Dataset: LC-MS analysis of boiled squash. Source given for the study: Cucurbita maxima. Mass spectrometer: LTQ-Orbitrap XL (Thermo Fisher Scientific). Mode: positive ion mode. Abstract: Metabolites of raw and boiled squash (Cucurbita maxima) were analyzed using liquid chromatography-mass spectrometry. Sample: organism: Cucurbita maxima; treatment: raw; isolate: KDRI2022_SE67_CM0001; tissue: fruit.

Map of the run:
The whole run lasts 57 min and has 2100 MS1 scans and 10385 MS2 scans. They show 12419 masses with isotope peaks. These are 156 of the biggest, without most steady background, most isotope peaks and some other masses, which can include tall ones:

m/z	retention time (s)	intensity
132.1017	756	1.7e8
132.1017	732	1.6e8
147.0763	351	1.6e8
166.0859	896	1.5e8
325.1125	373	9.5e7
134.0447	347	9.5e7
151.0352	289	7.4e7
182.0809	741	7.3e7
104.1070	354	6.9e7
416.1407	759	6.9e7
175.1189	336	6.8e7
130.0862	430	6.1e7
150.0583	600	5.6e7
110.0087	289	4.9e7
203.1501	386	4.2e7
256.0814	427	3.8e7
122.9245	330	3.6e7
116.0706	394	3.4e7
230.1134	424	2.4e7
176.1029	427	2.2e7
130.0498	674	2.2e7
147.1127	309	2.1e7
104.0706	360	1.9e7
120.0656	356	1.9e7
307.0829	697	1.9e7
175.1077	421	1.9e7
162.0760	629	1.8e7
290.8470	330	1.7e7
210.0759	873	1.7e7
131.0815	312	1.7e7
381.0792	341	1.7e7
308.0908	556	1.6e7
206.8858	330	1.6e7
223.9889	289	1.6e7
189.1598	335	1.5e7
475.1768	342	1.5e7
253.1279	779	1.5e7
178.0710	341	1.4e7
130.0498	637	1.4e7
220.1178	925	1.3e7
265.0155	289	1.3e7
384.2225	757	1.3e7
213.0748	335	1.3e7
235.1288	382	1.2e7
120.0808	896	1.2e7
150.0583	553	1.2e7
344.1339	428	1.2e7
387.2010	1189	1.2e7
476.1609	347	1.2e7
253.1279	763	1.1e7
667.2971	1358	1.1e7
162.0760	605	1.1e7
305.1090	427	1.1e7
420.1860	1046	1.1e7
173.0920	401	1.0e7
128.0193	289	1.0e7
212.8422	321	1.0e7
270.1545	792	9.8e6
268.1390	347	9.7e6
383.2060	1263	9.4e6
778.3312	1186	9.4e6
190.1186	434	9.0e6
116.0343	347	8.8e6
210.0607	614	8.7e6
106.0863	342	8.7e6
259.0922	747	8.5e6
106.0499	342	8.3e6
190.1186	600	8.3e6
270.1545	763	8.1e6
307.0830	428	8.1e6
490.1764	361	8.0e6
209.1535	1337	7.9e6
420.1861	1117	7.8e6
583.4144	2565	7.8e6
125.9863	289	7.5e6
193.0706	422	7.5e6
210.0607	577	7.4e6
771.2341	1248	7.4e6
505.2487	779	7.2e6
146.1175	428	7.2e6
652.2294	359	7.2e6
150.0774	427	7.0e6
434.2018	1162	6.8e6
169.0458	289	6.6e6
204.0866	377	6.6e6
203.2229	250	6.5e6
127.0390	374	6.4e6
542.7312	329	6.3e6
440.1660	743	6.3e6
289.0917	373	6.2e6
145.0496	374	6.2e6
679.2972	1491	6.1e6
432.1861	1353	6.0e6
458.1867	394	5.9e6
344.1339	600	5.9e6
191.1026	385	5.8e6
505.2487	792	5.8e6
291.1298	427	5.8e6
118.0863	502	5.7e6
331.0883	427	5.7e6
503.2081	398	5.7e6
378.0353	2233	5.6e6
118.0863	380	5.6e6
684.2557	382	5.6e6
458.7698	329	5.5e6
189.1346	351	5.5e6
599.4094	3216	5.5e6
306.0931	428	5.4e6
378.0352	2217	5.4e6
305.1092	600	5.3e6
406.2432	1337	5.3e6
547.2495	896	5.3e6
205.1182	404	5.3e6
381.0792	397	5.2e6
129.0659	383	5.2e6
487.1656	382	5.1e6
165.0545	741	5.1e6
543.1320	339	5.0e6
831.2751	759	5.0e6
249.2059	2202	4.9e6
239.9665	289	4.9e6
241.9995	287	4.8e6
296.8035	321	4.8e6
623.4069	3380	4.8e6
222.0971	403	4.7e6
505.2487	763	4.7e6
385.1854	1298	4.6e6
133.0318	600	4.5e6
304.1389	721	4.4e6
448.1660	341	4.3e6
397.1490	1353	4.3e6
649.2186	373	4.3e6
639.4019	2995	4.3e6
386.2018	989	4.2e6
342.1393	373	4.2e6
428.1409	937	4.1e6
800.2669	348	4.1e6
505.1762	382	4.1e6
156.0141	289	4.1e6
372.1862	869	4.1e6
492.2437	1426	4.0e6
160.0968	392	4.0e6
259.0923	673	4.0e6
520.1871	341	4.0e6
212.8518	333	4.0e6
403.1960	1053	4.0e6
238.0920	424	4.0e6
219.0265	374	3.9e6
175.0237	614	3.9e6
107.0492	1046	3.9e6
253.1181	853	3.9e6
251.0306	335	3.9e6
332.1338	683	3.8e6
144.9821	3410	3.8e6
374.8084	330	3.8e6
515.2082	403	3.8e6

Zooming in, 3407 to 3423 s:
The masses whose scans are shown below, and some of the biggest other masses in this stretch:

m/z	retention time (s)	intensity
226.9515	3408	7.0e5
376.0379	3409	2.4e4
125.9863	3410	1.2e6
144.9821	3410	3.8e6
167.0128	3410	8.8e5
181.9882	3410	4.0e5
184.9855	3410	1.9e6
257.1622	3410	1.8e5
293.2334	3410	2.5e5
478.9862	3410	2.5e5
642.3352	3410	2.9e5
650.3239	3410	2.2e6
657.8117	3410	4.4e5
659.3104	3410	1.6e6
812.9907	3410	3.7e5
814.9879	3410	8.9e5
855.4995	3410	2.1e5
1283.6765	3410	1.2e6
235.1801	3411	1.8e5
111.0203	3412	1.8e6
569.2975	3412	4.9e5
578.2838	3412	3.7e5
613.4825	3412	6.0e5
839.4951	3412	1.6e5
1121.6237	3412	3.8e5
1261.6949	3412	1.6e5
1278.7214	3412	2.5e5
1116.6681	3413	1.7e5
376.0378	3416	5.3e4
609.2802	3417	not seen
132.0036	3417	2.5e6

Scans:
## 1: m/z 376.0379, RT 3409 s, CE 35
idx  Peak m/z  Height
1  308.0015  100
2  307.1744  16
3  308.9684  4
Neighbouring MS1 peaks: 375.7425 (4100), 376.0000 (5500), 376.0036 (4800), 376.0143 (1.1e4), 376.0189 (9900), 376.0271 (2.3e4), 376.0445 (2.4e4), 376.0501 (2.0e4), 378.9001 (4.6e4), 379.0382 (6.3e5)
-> [M+H]+ of C15H16Cl3N3O2, probably Prochloraz, CCCN(CCOc1c(Cl)cc(Cl)cc1Cl)C(=O)n1ccnc1. Confidence 0.82. Class: Phenol ethers.
Chance of each structure for C15H16Cl3N3O2 [M+H]+: Prochloraz, CCCN(CCOc1c(Cl)cc(Cl)cc1Cl)C(=O)n1ccnc1, p=0.82; CC(C)N(CCOc1c(Cl)cc(Cl)cc1Cl)C(=O)n1ccnc1, p=0.03; none of these, p=0.15
Peak assignments: m/z 308.0015 C12H13Cl3NO2+ from *C(=O)N(CCC)CCOc1c(Cl)cc(Cl)cc1Cl

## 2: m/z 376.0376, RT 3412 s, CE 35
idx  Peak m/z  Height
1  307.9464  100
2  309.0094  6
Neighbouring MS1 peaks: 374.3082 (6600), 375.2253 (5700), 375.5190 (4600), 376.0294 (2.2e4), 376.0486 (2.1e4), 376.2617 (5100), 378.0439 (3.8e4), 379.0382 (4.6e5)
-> Tentative composition C15H17Cl3N3O2+. A better scan would help confirm this. Much of the strong signal is not assigned to this ion.

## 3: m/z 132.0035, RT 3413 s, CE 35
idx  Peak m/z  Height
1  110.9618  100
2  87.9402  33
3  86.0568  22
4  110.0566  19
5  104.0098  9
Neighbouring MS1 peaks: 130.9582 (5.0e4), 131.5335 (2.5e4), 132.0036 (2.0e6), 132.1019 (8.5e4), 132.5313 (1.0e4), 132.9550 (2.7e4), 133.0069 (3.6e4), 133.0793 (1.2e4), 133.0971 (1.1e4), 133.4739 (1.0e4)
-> Likely inorganic or metal-containing ion. A better scan would help confirm this. Confidence 0.77.

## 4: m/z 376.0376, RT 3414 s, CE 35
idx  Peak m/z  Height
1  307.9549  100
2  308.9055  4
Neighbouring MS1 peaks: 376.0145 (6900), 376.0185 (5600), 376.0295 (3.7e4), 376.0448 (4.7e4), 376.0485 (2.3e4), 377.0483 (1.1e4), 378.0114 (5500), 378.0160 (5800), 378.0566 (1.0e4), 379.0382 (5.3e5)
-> Tentative composition C15H17Cl3N3O2+. A better scan would help confirm this. Much of the strong signal is not assigned to this ion.

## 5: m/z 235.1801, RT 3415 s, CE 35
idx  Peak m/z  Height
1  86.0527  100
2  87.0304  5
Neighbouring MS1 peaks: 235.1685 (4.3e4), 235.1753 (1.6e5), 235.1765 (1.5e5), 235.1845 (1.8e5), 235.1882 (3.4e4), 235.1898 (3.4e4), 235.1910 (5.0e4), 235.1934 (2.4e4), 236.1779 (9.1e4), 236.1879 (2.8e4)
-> Tentative composition C14H23N2O+. Much of the strong signal is not assigned to this ion.

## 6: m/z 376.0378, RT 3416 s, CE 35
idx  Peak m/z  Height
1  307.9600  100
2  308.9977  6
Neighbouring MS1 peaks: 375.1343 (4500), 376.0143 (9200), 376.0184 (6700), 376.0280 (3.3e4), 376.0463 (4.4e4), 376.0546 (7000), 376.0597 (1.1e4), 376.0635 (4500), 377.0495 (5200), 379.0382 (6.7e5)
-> Tentative composition C15H17Cl3N3O2+. A better scan would help confirm this. Much of the strong signal is not assigned to this ion.

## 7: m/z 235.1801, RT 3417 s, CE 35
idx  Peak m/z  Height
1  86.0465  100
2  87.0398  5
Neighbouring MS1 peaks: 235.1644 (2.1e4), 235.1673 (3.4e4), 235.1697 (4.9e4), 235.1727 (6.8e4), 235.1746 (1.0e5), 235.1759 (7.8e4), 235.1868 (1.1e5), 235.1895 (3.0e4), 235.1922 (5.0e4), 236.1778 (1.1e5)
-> Tentative composition C14H23N2O+. Confidence 0.65.

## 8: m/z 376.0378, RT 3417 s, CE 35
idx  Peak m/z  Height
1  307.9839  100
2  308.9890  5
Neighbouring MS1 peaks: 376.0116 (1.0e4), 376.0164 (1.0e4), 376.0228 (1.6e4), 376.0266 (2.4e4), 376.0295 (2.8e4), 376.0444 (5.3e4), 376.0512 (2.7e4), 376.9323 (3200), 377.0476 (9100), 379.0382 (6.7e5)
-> Tentative composition C15H17Cl3N3O2+. A better scan would help confirm this. Much of the strong signal is not assigned to this ion.

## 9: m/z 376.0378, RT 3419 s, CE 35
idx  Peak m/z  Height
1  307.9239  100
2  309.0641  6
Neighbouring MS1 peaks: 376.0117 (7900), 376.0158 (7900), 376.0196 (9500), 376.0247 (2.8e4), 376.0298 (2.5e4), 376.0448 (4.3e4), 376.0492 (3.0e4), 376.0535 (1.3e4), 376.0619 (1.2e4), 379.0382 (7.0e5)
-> Tentative composition C15H17Cl3N3O2+. A better scan would help confirm this. Much of the strong signal is not assigned to this ion.

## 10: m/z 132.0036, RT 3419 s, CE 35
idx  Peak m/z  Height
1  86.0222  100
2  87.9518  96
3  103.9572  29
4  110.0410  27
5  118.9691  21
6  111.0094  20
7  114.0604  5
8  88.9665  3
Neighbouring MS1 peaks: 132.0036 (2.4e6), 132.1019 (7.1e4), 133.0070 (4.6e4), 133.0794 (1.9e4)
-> Likely inorganic or metal-containing ion. A better scan would help confirm this. Confidence 0.78.

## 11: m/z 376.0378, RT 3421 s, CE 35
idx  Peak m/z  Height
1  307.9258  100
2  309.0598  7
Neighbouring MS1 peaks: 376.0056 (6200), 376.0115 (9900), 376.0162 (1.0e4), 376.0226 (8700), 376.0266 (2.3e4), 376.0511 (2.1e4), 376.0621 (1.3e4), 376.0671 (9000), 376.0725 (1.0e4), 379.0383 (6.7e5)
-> Tentative composition C15H17Cl3N3O2+. A better scan would help confirm this. Much of the strong signal is not assigned to this ion.

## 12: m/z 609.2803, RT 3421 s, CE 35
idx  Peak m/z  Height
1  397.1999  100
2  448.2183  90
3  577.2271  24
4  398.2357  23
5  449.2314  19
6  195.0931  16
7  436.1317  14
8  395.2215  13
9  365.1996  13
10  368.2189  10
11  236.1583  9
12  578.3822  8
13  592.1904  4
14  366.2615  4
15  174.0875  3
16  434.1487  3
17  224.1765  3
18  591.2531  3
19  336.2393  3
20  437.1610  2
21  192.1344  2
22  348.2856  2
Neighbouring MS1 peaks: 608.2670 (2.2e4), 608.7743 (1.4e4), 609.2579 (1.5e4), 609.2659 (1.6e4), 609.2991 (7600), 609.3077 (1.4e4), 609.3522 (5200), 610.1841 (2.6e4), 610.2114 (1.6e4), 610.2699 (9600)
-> [M+H]+ of C33H40N2O9; best candidate, uncertain: Reserpine, COC(=O)C1C2CC3c4[nH]c5cc(OC)ccc5c4CCN3CC2CC(OC(=O)c2cc(OC)c(OC)c(OC)c2)C1OC. A better scan would help confirm this. Confidence 0.52.
Chance of each structure for C33H40N2O9 [M+H]+: Reserpine, COC(=O)C1C2CC3c4[nH]c5cc(OC)ccc5c4CCN3CC2CC(OC(=O)c2cc(OC)c(OC)c(OC)c2)C1OC, p=0.52; Methoserpidine, COC(=O)C1C2CC3c4[nH]c5ccc(OC)cc5c4CCN3CC2CC(OC(=O)c2cc(OC)c(OC)c(OC)c2)C1OC, p=0.13; none of these, p=0.35
Peak assignments: m/z 365.1996 C26H25N2+; m/z 195.0931 C13H11N2+

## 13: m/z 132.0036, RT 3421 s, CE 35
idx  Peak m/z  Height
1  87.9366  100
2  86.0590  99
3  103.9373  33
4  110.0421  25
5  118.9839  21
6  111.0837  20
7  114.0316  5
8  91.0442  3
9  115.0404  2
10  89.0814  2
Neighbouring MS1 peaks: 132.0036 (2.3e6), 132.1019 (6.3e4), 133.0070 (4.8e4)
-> Likely inorganic or metal-containing ion. A better scan would help confirm this. Confidence 0.77.

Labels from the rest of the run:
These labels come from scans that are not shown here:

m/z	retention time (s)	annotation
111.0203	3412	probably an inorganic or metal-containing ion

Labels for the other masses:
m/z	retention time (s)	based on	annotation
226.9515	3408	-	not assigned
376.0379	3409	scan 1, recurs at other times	likely Prochloraz, C15H16Cl3N3O2 [M+H]+ (perhaps background, or a peak's tail)
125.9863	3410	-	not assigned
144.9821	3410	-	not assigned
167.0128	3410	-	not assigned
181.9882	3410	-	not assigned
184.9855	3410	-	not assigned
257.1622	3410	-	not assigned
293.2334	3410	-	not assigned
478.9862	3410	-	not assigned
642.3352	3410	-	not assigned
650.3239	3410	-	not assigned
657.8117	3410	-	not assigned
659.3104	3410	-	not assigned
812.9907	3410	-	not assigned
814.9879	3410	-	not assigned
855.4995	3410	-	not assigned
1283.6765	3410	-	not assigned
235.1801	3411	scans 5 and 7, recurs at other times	tentatively C14H23N2O+ (the spectrum may be mixed) (perhaps background, or a peak's tail)
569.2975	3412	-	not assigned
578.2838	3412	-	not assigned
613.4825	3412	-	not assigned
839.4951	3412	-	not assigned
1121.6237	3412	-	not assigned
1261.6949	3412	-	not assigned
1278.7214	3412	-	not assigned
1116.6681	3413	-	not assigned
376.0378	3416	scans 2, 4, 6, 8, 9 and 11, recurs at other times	tentatively C15H17Cl3N3O2+ (the spectrum may be mixed) (perhaps background, or a peak's tail)
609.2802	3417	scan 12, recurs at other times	tentatively Reserpine, C33H40N2O9 [M+H]+, often an added standard (not in the survey scan, so doubtful) (perhaps background, or a peak's tail)
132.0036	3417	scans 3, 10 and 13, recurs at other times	probably an inorganic or metal-containing ion (perhaps background, or a peak's tail)